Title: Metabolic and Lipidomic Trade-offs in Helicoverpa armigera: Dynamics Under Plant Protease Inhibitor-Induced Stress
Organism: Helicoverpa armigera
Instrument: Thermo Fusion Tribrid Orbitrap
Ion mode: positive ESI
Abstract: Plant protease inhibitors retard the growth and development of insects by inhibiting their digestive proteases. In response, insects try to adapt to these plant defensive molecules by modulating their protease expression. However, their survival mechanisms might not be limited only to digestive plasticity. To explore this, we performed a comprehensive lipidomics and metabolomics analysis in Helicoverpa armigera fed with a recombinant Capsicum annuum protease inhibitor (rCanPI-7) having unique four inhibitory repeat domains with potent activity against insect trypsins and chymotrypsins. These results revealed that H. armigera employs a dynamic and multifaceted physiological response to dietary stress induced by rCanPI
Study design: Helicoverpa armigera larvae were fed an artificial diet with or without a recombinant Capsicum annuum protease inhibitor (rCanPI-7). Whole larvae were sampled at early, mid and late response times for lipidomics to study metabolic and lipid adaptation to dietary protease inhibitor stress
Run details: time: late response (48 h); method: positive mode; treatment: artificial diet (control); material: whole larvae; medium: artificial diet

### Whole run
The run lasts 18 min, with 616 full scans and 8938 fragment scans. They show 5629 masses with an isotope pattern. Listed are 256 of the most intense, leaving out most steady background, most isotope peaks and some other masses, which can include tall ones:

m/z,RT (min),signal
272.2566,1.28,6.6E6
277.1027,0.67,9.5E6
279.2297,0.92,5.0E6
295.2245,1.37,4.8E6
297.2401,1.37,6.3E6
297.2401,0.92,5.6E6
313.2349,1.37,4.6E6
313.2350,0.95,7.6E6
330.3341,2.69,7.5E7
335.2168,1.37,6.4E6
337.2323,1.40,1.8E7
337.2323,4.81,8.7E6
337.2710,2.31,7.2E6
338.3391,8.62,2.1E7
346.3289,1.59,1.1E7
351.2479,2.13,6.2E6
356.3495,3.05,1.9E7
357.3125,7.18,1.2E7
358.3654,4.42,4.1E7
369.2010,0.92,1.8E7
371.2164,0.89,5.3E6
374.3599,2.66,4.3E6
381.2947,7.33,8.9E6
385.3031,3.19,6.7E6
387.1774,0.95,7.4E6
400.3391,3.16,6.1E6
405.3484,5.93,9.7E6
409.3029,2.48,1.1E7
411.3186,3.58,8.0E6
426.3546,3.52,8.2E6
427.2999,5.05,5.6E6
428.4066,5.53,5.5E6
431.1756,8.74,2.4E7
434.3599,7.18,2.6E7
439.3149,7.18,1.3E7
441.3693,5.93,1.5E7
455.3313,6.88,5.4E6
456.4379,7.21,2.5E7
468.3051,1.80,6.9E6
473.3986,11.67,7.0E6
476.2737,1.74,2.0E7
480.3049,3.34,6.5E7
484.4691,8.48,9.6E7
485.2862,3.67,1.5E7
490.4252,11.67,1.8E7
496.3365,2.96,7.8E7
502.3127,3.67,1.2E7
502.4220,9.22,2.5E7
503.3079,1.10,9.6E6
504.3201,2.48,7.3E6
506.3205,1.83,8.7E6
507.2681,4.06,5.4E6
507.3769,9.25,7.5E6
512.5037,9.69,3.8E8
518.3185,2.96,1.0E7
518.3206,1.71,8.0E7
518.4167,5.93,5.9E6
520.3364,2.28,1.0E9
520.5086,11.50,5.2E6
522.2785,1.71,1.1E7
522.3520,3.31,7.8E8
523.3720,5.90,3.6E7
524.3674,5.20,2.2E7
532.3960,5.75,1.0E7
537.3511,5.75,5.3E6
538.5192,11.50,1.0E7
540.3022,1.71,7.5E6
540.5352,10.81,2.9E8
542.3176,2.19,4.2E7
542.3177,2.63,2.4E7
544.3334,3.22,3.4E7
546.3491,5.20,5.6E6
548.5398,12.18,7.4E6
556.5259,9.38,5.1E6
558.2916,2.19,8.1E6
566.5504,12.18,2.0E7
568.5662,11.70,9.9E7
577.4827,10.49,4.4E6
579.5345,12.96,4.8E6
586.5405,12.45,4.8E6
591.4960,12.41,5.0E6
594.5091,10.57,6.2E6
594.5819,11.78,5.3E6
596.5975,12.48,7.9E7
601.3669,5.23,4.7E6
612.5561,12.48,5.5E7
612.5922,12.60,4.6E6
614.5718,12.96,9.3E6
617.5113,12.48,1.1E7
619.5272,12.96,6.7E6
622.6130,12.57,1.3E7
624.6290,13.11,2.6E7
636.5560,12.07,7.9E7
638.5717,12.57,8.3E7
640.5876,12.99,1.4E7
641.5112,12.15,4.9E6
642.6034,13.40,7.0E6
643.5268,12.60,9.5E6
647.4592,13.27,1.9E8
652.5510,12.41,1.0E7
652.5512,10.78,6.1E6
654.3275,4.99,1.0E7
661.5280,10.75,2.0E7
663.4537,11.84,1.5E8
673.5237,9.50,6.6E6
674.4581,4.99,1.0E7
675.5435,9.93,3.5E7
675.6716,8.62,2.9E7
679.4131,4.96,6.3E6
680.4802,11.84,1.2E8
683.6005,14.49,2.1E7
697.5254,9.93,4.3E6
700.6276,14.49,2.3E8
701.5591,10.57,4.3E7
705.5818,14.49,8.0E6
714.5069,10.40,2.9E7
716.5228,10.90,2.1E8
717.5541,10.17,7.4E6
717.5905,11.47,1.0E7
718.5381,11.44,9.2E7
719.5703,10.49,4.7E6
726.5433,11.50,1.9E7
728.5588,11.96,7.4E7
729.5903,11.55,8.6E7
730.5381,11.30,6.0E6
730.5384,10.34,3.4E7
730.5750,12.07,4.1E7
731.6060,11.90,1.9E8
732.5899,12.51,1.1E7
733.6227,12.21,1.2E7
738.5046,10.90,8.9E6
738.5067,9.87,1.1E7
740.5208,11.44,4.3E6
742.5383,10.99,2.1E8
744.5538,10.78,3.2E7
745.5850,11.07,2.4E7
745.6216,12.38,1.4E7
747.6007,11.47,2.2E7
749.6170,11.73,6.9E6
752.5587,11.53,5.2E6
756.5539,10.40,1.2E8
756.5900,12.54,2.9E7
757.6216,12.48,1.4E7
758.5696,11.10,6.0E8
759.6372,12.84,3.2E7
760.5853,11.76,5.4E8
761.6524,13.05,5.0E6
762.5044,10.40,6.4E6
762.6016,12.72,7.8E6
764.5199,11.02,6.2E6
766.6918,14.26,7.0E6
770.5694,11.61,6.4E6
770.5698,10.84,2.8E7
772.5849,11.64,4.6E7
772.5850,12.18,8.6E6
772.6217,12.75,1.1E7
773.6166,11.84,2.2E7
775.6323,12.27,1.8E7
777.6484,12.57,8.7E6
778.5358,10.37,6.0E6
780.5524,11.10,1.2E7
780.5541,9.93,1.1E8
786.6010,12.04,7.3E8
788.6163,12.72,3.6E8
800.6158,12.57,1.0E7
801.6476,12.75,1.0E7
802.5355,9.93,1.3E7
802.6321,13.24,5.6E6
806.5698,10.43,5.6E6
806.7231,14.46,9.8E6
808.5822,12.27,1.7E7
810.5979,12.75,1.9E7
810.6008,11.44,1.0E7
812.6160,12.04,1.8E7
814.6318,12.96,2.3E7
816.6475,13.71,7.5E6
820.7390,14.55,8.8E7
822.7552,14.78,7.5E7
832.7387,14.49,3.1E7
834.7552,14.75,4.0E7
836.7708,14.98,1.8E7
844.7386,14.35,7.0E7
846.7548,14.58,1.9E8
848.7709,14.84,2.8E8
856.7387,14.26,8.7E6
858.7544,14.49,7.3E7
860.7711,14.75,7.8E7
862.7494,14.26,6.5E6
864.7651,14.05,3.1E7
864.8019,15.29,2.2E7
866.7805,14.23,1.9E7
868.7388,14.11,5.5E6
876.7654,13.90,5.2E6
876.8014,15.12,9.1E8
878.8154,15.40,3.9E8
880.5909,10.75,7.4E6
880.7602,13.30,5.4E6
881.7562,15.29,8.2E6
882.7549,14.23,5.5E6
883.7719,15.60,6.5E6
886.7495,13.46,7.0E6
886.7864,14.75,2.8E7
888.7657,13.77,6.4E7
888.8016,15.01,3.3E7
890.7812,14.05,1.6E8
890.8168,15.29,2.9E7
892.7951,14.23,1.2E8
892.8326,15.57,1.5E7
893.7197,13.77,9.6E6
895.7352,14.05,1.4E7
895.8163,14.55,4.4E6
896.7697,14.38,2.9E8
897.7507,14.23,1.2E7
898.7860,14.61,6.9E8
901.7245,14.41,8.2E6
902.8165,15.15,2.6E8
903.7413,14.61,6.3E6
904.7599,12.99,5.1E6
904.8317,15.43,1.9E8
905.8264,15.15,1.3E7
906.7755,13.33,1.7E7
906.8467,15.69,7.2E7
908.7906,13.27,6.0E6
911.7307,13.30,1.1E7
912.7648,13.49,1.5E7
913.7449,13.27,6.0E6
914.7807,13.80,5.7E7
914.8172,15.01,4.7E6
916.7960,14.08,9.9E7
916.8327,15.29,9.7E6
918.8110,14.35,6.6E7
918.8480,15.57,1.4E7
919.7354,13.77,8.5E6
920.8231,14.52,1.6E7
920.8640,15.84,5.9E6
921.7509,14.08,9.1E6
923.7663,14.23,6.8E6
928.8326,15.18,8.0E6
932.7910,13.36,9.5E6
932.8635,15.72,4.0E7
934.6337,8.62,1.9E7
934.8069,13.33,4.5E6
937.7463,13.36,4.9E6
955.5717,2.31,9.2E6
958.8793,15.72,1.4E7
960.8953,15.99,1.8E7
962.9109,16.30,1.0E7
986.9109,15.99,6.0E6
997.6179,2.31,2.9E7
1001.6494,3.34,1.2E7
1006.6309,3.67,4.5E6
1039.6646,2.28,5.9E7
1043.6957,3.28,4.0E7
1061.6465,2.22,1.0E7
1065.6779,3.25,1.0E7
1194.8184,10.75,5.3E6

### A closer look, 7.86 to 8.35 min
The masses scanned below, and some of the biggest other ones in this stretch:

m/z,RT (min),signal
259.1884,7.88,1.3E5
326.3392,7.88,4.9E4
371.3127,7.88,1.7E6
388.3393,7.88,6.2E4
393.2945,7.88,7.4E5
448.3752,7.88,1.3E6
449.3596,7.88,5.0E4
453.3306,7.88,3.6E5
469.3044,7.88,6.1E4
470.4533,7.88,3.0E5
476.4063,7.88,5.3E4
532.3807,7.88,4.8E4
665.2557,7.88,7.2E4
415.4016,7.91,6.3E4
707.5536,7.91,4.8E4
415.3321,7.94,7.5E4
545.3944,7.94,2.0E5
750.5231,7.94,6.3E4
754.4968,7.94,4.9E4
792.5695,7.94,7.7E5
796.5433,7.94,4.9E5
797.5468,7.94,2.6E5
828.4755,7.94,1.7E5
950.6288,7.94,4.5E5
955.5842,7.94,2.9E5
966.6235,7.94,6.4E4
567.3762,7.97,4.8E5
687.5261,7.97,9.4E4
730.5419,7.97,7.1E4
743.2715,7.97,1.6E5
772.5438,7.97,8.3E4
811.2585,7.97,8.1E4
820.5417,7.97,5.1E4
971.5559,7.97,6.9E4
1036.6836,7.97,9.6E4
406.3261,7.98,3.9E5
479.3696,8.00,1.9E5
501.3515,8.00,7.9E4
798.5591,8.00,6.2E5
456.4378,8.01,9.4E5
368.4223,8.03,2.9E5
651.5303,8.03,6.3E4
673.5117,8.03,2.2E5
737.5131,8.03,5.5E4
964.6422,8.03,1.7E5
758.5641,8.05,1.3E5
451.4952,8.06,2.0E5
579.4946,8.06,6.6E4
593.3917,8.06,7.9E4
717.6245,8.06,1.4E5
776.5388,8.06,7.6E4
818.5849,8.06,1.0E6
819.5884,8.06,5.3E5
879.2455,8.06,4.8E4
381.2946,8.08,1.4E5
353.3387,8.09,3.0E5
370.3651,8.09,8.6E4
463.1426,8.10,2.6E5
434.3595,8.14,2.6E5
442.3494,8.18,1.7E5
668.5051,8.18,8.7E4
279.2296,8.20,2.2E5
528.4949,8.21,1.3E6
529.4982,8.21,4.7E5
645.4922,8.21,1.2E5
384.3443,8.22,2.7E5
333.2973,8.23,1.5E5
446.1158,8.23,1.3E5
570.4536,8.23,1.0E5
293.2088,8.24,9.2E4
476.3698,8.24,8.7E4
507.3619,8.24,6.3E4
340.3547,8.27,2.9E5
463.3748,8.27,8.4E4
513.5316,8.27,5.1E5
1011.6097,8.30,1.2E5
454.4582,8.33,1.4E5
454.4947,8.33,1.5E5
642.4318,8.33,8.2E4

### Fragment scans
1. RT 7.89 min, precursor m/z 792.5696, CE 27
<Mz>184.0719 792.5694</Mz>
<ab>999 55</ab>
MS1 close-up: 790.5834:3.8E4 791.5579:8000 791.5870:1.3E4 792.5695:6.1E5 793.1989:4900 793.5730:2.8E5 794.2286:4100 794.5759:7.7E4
C42H83NO10P+; most likely C42H82NO10P as [M+H]+. No structure assigned. Likely class: Glycerophospholipids.
Assigned peaks:
m/z 184.0719 C5H15NO4P+
m/z 792.5694 precursor

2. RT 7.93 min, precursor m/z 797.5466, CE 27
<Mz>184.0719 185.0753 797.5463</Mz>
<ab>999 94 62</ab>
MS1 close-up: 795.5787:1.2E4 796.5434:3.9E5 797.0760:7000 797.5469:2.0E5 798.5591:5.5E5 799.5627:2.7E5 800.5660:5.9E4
Tentatively the lipid PC 36:5;O (C44H78NO9P, [M+H]+). The selected precursor is its M+1 isotope peak.

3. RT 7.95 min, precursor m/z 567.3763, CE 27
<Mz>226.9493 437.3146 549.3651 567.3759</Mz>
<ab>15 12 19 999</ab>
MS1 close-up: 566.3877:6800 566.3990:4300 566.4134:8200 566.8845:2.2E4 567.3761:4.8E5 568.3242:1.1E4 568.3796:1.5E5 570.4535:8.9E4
C29H56N2NaO5S+; most likely C29H56N2O5S as [M+Na]+. No structure assigned. Likely class: Fatty Acyls. This ion alone may not settle the call.
Assigned peaks:
m/z 549.3651 C29H54N2NaO4S+
m/z 567.3759 precursor

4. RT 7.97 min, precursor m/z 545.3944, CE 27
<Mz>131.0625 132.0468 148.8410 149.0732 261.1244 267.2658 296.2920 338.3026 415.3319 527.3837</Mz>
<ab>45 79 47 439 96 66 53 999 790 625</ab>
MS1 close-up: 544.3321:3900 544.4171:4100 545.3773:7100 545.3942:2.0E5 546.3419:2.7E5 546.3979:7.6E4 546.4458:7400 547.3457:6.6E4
Elutes with scan 3, and the two masses fit one molecule, C29H56N2O5S, as [M+Na]+ there and [M+H]+ here. That would make the ion C29H57N2O5S+.
Assigned peaks:
m/z 131.0625 C5H11N2S+
m/z 132.0468 C5H10NOS+
m/z 149.0732 C5H13N2OS+
m/z 267.2658 C18H35O+
m/z 296.2920 C19H38NO+
m/z 338.3026 C21H40NO2+
m/z 527.3837 C29H55N2O4S+
Chance of each structure for C29H56N2O5S [M+H]+:
CCCCCCCCCCCCCCCCCC(=O)SCCNC(=O)CCNC(=O)C(O)C(C)(C)CO (in silico), p=0.17
none of these, p=0.83

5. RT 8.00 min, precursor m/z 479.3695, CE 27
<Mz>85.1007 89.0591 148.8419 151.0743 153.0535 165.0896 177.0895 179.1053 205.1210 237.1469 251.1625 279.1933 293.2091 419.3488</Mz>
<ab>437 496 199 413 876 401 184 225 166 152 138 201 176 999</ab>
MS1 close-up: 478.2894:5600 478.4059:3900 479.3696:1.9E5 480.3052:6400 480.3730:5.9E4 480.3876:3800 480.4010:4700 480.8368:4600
C29H51O5+; most likely C29H50O5 as [M+H]+. No structure assigned.
Assigned peaks:
m/z 85.1007 C6H13+
m/z 151.0743 C9H11O2+
m/z 153.0535 C8H9O3+
m/z 165.0896 C10H13O2+
m/z 177.0895 C11H13O2+
m/z 179.1053 C11H15O2+
m/z 205.1210 C13H17O2+
m/z 237.1469 C14H21O3+
m/z 251.1625 C15H23O3+
m/z 279.1933 C17H27O3+
m/z 293.2091 C18H29O3+
m/z 419.3488 C27H47O3+

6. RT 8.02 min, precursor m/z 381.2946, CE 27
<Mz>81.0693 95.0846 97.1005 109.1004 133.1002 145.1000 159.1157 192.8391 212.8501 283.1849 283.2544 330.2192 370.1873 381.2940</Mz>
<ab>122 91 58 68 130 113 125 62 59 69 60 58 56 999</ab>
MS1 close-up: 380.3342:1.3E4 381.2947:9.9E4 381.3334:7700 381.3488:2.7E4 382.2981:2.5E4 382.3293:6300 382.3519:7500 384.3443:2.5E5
Tentatively the lipid MG 18:0 (C21H42O4, [M+Na]+). This ion alone may not settle the call.
Assigned peaks:
m/z 81.0693 C6H9+
m/z 95.0846 C7H11+
m/z 97.1005 C7H13+
m/z 109.1004 C8H13+
m/z 133.1002 C10H13+
m/z 145.1000 C11H13+
m/z 159.1157 C12H15+
m/z 283.1849 C14H28NaO4+
m/z 381.2940 precursor

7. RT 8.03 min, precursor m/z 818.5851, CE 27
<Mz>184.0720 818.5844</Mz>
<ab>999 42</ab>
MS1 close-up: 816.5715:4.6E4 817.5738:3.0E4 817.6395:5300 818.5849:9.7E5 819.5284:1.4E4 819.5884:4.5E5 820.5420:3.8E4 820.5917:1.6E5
Likely the lipid PC 36:2;O2 (C44H84NO10P, [M+H]+).
Assigned peaks:
m/z 184.0720 C5H15NO4P+
m/z 818.5844 precursor

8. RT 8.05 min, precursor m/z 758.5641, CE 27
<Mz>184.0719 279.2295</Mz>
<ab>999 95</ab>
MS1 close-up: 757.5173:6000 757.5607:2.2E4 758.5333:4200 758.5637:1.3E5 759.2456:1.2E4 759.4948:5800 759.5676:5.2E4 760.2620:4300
Likely the lipid PC 34:2 (C42H80NO8P, [M+H]+).
Assigned peaks:
m/z 184.0719 C5H15NO4P+
m/z 279.2295 C18H31O2+

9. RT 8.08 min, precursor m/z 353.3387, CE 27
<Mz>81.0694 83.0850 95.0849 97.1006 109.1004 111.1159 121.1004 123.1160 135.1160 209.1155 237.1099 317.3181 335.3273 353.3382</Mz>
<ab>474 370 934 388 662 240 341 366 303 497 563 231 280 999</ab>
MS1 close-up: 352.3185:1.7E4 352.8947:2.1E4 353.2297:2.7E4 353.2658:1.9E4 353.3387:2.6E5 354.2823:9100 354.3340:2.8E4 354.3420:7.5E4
C23H45O2+; most likely C23H44O2 as [M+H]+. No structure assigned.
Assigned peaks:
m/z 81.0694 C6H9+
m/z 83.0850 C6H11+
m/z 95.0849 C7H11+
m/z 97.1006 C7H13+
m/z 109.1004 C8H13+
m/z 111.1159 C8H15+
m/z 121.1004 C9H13+
m/z 123.1160 C9H15+
m/z 135.1160 C10H15+
m/z 317.3181 C23H41+
m/z 335.3273 C23H43O+
m/z 353.3382 precursor
Chance of each structure for C23H44O2 [M+H]+:
tricosane-2,21-dione, CCC(=O)CCCCCCCCCCCCCCCCCCC(C)=O, p=0.11
none of these, p=0.89

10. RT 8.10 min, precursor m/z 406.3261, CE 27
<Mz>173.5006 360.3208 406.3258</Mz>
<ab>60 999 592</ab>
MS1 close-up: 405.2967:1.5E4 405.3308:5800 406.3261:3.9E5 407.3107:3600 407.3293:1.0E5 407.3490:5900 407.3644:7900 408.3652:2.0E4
The ion is C23H45NNaO3+. This scan alone may not settle the call.
Assigned peaks:
m/z 360.3208 C22H43NNaO+
m/z 406.3258 precursor
Chance of each structure for C23H45NO3 [M+Na]+:
Serinolamide A, CCCCCCCCCCCCCC=CCCC(=O)N(C)C(CO)COC, p=0.19
11-(dodecanoylamino)undecanoic acid, CCCCCCCCCCCC(=O)NCCCCCCCCCCC(=O)O, p=0.03
none of these, p=0.78

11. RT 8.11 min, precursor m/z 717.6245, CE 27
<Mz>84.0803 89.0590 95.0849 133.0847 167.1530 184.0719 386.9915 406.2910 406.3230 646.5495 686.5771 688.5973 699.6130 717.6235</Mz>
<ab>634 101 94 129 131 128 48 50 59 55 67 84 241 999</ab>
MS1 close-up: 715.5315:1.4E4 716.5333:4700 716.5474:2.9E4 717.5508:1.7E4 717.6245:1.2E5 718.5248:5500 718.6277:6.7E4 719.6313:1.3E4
Losses from the precursor: H2O to 699.6130, CH5N to 686.5771. Small ions: 95.0849 C7H11+, 89.0590 C4H9O2+, 84.0803 C5H10N+. Often a marker: 89.0590 (polyethylene glycol unit), 84.0803 (lysine or pipecolate immonium); isomers are possible.

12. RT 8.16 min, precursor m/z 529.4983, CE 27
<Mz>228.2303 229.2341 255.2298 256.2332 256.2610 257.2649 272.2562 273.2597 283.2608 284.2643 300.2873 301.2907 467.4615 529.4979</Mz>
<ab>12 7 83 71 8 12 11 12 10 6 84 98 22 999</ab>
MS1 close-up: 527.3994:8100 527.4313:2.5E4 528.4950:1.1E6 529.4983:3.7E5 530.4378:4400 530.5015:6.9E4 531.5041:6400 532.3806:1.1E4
Tentative composition C32H66NO4+. The selected precursor is its M+1 isotope peak.

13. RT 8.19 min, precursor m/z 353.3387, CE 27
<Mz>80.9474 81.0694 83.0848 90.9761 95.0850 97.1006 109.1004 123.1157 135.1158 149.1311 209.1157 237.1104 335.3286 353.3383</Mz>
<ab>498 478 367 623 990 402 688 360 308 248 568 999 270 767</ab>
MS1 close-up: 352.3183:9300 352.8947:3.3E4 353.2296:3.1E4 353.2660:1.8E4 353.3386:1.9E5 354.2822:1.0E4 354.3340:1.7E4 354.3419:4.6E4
C23H45O2+; most likely C23H44O2 as [M+H]+. No structure assigned.
Assigned peaks:
m/z 81.0694 C6H9+
m/z 83.0848 C6H11+
m/z 95.0850 C7H11+
m/z 97.1006 C7H13+
m/z 109.1004 C8H13+
m/z 123.1157 C9H15+
m/z 135.1158 C10H15+
m/z 149.1311 C11H17+
m/z 335.3286 C23H43O+
m/z 353.3383 precursor
Chance of each structure for C23H44O2 [M+H]+:
tricosane-2,21-dione, CCC(=O)CCCCCCCCCCCCCCCCCCC(C)=O, p=0.11
none of these, p=0.89

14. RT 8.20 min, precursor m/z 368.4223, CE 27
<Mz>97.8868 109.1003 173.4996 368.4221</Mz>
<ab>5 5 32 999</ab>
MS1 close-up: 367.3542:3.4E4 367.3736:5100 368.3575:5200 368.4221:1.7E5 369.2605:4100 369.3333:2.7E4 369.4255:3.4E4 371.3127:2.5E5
Tentative composition C25H54N+. This scan alone may not settle the call.

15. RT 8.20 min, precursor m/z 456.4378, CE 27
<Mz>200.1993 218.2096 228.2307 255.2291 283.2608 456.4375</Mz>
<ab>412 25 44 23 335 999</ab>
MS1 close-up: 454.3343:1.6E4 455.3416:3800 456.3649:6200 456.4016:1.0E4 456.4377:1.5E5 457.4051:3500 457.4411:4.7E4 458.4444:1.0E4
Tentative composition C28H58NO3+. This scan alone may not settle the call.
Assigned peaks:
m/z 200.1993 C12H26NO+
m/z 218.2096 C12H28NO2+
m/z 228.2307 C14H30NO+
m/z 255.2291 C16H31O2+
m/z 283.2608 C18H35O2+
m/z 456.4375 precursor
Chance of each structure for C28H57NO3 [M+H]+:
8-(4-hydroxybutylamino)octyl 2-hexyldecanoate, CCCCCCCCC(CCCCCC)C(=O)OCCCCCCCCNCCCCO, p=0.06
6-(6-hydroxyhexylamino)hexyl 2-hexyldecanoate, CCCCCCCCC(CCCCCC)C(=O)OCCCCCCNCCCCCCO, p=0.03
7-(5-hydroxypentylamino)heptyl 2-hexyldecanoate, CCCCCCCCC(CCCCCC)C(=O)OCCCCCCCNCCCCCO, p=0.03
none of these, p=0.88

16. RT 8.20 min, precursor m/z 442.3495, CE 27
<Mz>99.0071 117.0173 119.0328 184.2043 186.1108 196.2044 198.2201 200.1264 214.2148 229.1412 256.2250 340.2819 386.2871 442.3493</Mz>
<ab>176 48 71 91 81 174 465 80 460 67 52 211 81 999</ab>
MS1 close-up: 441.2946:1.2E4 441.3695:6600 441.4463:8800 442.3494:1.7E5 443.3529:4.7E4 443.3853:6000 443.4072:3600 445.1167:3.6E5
Tentative composition C25H48NO5+.
Assigned peaks:
m/z 99.0071 C4H3O3+
m/z 117.0173 C4H5O4+
m/z 119.0328 C4H7O4+
m/z 184.2043 C12H26N+
m/z 186.1108 C9H16NO3+
m/z 196.2044 C13H26N+
m/z 198.2201 C13H28N+
m/z 200.1264 C10H18NO3+
m/z 214.2148 C13H28NO+
m/z 229.1412 C12H21O4+
m/z 256.2250 C15H30NO2+
m/z 340.2819 C20H38NO3+
m/z 386.2871 C21H40NO5+
m/z 442.3493 precursor

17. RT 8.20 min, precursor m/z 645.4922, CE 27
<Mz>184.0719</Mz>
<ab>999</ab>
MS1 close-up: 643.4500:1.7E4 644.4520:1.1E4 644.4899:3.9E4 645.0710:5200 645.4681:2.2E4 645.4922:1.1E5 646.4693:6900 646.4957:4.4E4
[M+H]+ of SM 30:2;O2, C35H69N2O6P.
Assigned peaks:
m/z 184.0719 C5H15NO4P+

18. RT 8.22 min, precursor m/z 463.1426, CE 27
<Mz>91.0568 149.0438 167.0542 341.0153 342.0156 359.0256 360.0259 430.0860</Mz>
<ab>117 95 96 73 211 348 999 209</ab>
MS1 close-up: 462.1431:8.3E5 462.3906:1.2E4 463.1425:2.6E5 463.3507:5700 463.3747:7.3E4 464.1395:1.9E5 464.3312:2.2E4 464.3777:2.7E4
Likely siloxane background ion. This scan alone may not settle the call.

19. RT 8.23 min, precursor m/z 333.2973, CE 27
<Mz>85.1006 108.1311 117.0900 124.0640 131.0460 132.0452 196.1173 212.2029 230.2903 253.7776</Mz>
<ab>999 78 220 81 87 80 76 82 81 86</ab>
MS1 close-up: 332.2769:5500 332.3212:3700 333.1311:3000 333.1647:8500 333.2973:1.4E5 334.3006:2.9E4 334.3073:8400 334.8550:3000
Tentative composition C19H41O4+. This scan alone may not settle the call.
Assigned peaks:
m/z 85.1006 C6H13+
m/z 117.0900 C6H13O2+

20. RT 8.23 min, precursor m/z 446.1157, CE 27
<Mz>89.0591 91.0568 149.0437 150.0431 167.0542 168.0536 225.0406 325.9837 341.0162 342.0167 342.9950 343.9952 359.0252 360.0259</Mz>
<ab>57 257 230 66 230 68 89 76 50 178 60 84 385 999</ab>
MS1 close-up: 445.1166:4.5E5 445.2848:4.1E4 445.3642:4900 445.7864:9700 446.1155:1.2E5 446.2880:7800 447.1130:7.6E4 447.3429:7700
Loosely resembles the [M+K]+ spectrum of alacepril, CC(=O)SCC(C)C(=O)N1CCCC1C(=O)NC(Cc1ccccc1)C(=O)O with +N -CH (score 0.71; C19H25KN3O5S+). Small ions: 89.0591 C4H9O2+.

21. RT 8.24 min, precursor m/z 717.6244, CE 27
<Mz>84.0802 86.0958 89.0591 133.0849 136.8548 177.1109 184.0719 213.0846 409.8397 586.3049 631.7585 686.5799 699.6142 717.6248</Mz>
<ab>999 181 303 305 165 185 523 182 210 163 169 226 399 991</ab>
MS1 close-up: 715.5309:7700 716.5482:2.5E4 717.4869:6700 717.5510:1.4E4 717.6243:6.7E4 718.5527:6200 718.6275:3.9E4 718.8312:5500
Losses from the precursor: H2O to 699.6142, CH5N to 686.5799. Small ions: 89.0591 C4H9O2+, 86.0958 C5H12N+, 84.0802 C5H10N+. Often a marker: 89.0591 (polyethylene glycol unit), 84.0802 (lysine or pipecolate immonium); isomers are possible.

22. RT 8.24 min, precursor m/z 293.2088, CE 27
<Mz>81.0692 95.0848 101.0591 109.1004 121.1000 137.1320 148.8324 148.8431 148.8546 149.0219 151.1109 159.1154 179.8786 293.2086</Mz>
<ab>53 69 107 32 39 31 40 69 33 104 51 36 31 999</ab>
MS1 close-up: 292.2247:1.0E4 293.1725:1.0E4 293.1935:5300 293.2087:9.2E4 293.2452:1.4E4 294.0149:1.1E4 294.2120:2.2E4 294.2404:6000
Tentative composition C18H29O3+.
Assigned peaks:
m/z 81.0692 C6H9+
m/z 95.0848 C7H11+
m/z 101.0591 C5H9O2+
m/z 109.1004 C8H13+
m/z 121.1000 C9H13+
m/z 137.1320 C10H17+
m/z 151.1109 C10H15O+
m/z 159.1154 C12H15+
m/z 293.2086 precursor

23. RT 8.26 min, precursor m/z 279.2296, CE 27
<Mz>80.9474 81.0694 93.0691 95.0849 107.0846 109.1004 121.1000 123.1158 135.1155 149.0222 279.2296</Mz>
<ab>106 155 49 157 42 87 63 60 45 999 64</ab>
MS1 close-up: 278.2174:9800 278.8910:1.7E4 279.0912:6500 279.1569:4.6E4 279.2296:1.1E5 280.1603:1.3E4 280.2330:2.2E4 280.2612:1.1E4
The ion is C18H31O2+. Some main peaks are unassigned, so the spectrum may be mixed.

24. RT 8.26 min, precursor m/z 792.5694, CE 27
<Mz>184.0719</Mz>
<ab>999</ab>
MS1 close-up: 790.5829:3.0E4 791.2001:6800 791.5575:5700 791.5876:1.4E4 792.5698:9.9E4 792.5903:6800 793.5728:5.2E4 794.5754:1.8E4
Tentatively the lipid PC 34:1;O2 (C42H82NO10P, [M+H]+).
Assigned peaks:
m/z 184.0719 C5H15NO4P+

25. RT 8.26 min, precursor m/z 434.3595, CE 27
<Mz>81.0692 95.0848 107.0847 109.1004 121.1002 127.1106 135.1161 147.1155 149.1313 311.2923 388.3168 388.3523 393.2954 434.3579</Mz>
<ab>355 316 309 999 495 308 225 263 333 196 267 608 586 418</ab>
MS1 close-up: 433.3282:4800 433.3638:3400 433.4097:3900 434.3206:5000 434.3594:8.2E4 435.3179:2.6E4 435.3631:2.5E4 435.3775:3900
The ion is C27H48NO3+.
Assigned peaks:
m/z 81.0692 C6H9+
m/z 95.0848 C7H11+
m/z 107.0847 C8H11+
m/z 109.1004 C8H13+
m/z 121.1002 C9H13+
m/z 127.1106 C8H15O+
m/z 135.1161 C10H15+
m/z 147.1155 C11H15+
m/z 149.1313 C11H17+
m/z 311.2923 C20H39O2+
m/z 388.3168 C25H42NO2+
m/z 388.3523 C26H46NO+
m/z 434.3579 precursor

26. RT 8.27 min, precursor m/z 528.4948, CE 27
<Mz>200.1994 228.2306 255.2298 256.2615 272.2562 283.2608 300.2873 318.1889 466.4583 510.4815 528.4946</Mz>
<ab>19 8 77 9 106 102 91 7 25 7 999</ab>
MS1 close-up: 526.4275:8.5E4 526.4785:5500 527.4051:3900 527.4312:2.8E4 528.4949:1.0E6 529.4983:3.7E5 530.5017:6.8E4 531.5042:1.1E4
Tentative composition C32H66NO4+.
Assigned peaks:
m/z 200.1994 C12H26NO+
m/z 228.2306 C14H30NO+
m/z 255.2298 C16H31O2+
m/z 256.2615 C16H34NO+
m/z 272.2562 C16H34NO2+
m/z 283.2608 C18H35O2+
m/z 300.2873 C18H38NO2+
m/z 466.4583 C30H60NO2+
m/z 510.4815 C32H64NO3+
m/z 528.4946 precursor
Chance of each structure for C32H65NO4 [M+H]+:
CCCCCCCCCCCCCCCC(=O)OCCN(CCCCCCCCCC)CCOCCO (in silico), p=0.10
none of these, p=0.90

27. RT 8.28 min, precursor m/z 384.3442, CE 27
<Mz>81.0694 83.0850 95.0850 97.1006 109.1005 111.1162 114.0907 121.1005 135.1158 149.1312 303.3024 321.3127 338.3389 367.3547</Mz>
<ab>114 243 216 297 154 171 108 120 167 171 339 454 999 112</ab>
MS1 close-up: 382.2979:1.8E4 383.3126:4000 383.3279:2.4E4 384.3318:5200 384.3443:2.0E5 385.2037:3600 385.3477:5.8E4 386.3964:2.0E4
C23H46NO3+; most likely C23H45NO3 as [M+H]+. No structure assigned.
Assigned peaks:
m/z 81.0694 C6H9+
m/z 83.0850 C6H11+
m/z 95.0850 C7H11+
m/z 97.1006 C7H13+
m/z 109.1005 C8H13+
m/z 111.1162 C8H15+
m/z 114.0907 C6H12NO+
m/z 121.1005 C9H13+
m/z 135.1158 C10H15+
m/z 149.1312 C11H17+
m/z 303.3024 C22H39+
m/z 321.3127 C22H41O+
m/z 338.3389 C22H44NO+
Chance of each structure for C23H45NO3 [M+H]+:
23-amino-23-oxotricosanoic acid, NC(=O)CCCCCCCCCCCCCCCCCCCCCC(=O)O, p=0.13
none of these, p=0.87

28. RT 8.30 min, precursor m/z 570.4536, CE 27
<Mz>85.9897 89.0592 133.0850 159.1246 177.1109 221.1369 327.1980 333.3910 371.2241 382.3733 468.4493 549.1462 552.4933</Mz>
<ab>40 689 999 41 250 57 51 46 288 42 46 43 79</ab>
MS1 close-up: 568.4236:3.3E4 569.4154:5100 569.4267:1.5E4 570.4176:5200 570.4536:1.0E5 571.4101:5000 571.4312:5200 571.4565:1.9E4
C29H64NO9+; most likely C29H60O9 as [M+NH4]+. No structure assigned. Likely class: Organooxygen compounds.
Assigned peaks:
m/z 89.0592 C4H9O2+
m/z 133.0850 C6H13O3+
m/z 177.1109 C8H17O4+
m/z 221.1369 C10H21O5+
m/z 327.1980 C14H31O8+
m/z 371.2241 C16H35O9+
Chance of each structure for C29H60O9 [M+NH4]+:
CCCCCCCCCCCC(C)OCCOCCOCCOCCOCCOCCOCCOCCO, p=0.26
CCCCCCCCCCCCCOCCOCCOCCOCCOCCOCCOCCOCCO, p=0.14
CCCCCCCCCCC(CC)OCCOCCOCCOCCOCCOCCOCCOCCO (in silico), p=0.04
CCCCCCC(CCCCCC)OCCOCCOCCOCCOCCOCCOCCOCCO (in silico), p=0.03
none of these, p=0.53

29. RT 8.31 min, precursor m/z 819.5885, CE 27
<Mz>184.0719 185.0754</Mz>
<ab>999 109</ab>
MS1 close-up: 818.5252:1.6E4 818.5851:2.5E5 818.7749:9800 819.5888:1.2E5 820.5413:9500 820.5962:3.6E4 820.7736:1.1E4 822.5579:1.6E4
Likely the lipid PC 36:2;O2 (C44H84NO10P, [M+H]+). The selected precursor is its M+1 isotope peak.

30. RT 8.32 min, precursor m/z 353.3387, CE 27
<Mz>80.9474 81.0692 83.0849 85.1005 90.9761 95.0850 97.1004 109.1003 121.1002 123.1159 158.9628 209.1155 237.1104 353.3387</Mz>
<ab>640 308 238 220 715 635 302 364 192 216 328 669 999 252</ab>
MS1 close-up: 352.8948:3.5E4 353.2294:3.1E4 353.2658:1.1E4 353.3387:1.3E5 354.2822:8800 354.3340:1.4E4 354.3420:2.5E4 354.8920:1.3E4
C23H45O2+; most likely C23H44O2 as [M+H]+. No structure assigned. Some main peaks are unassigned, so the spectrum may be mixed.

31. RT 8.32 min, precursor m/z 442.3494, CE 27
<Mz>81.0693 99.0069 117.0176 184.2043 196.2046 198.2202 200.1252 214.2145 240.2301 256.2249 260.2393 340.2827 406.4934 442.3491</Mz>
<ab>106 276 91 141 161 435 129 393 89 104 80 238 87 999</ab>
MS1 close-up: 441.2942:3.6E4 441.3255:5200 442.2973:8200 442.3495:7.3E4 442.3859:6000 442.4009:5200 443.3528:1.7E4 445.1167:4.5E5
Tentative composition C25H48NO5+.
Assigned peaks:
m/z 81.0693 C6H9+
m/z 99.0069 C4H3O3+
m/z 117.0176 C4H5O4+
m/z 184.2043 C12H26N+
m/z 196.2046 C13H26N+
m/z 198.2202 C13H28N+
m/z 200.1252 C10H18NO3+
m/z 214.2145 C13H28NO+
m/z 240.2301 C15H30NO+
m/z 256.2249 C15H30NO2+
m/z 340.2827 C20H38NO3+
m/z 442.3491 precursor

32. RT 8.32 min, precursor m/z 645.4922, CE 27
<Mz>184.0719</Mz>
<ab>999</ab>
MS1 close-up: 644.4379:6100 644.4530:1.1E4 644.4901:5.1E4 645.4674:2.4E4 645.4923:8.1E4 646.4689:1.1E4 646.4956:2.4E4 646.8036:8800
[M+H]+ of SM 30:2;O2, C35H69N2O6P.
Assigned peaks:
m/z 184.0719 C5H15NO4P+

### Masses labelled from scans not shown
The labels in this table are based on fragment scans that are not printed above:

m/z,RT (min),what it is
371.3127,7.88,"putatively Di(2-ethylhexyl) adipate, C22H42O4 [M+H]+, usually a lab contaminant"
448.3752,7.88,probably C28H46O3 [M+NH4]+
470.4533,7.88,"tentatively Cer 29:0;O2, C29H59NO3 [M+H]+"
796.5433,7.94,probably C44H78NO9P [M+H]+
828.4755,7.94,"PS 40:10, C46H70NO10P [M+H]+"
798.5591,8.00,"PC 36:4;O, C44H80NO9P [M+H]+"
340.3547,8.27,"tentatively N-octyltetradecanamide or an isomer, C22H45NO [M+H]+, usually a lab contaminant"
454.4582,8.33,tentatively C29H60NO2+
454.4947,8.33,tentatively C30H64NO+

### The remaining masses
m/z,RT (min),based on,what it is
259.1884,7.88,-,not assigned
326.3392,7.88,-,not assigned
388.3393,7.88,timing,"probably [M+NH4]+ of the molecule that gives 371.3127 (putatively Di(2-ethylhexyl) adipate), usually a lab contaminant"
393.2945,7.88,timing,"probably [M+Na]+ of the molecule that gives 371.3127 (putatively Di(2-ethylhexyl) adipate), usually a lab contaminant"
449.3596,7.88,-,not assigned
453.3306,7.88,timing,probably [M+Na]+ of the molecule that gives 448.3752 (C28H46O3)
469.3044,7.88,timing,probably [M+K]+ of the molecule that gives 448.3752 (C28H46O3)
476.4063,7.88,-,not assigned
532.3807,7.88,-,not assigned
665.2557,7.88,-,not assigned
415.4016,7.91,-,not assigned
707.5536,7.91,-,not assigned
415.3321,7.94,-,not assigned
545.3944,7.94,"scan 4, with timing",probably [M+H]+ of the molecule that gives 567.3762 (C29H56N2O5S)
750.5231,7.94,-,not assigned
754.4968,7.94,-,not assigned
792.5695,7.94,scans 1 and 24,"tentatively PC 34:1;O2, C42H82NO10P [M+H]+"
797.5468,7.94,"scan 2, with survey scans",probably an isotope peak of 796.5433
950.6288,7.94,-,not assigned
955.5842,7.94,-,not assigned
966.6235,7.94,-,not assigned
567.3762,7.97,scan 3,probably C29H56N2O5S [M+Na]+
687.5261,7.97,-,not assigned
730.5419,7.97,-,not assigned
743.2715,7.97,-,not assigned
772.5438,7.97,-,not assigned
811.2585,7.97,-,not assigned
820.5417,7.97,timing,probably [M+Na]+ of the molecule that gives 798.5591 (PC 36:4;O)
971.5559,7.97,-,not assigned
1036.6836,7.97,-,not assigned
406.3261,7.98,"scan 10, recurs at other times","probably C23H45NNaO3+ (perhaps background, or a peak's tail)"
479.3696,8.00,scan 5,probably C29H50O5 [M+H]+
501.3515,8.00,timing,probably [M+Na]+ of the molecule that gives 479.3696 (C29H50O5)
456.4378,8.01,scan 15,tentatively C28H58NO3+
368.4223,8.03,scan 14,tentatively C25H54N+
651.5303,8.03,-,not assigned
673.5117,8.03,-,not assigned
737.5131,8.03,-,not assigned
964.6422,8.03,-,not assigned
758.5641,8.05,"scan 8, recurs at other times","likely PC 34:2, C42H80NO8P [M+H]+ (perhaps background, or a peak's tail)"
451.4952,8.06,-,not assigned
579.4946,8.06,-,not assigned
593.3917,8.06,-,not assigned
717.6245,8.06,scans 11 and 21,not assigned
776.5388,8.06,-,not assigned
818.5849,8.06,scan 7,"likely PC 36:2;O2, C44H84NO10P [M+H]+"
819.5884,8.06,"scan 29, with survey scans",probably an isotope peak of 818.5849
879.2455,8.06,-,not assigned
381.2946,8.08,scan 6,"tentatively MG 18:0, C21H42O4 [M+Na]+"
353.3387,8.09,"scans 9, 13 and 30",probably C23H44O2 [M+H]+
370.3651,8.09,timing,probably [M+NH4]+ of the molecule that gives 353.3387 (C23H44O2)
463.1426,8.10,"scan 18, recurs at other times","probably a siloxane background ion (perhaps background, or a peak's tail)"
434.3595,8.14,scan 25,C27H48NO3+
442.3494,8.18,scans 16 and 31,tentatively C25H48NO5+
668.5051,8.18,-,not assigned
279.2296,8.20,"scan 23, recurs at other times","probably C18H31O2+ (the spectrum may be mixed) (perhaps background, or a peak's tail)"
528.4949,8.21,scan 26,tentatively C32H66NO4+
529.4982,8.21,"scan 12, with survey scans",probably an isotope peak of 528.4949
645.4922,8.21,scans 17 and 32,"SM 30:2;O2, C35H69N2O6P [M+H]+"
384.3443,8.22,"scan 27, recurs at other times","probably C23H45NO3 [M+H]+ (perhaps background, or a peak's tail)"
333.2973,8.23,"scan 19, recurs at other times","tentatively C19H41O4+ (perhaps background, or a peak's tail)"
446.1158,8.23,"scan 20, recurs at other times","not assigned (perhaps background, or a peak's tail)"
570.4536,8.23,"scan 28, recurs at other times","probably C29H60O9 [M+NH4]+ (perhaps background, or a peak's tail)"
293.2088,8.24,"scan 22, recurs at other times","tentatively C18H29O3+ (perhaps background, or a peak's tail)"
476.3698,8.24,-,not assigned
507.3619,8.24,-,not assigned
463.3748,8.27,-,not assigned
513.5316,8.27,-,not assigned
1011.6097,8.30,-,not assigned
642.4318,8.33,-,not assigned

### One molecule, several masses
- At 7.88 min, 3 masses probably come from one molecule, putatively Di(2-ethylhexyl) adipate (C22H42O4), usually a lab contaminant: 371.3127 [M+H]+, 393.2945 [M+Na]+ and 388.3393 [M+NH4]+.
- At 7.88 min, 3 masses probably come from one molecule, C28H46O3: 448.3752 [M+NH4]+, 453.3306 [M+Na]+ and 469.3044 [M+K]+.
- At 7.97 min, 2 masses probably come from one molecule, C29H56N2O5S: 567.3762 [M+Na]+ and 545.3944 [M+H]+.
- At 8.00 min, 2 masses probably come from one molecule, PC 36:4;O (C44H80NO9P): 798.5591 [M+H]+ and 820.5417 [M+Na]+.
- At 8.00 min, 2 masses probably come from one molecule, C29H50O5: 479.3696 [M+H]+ and 501.3515 [M+Na]+.
- At 8.09 min, 2 masses probably come from one molecule, C23H44O2: 353.3387 [M+H]+ and 370.3651 [M+NH4]+.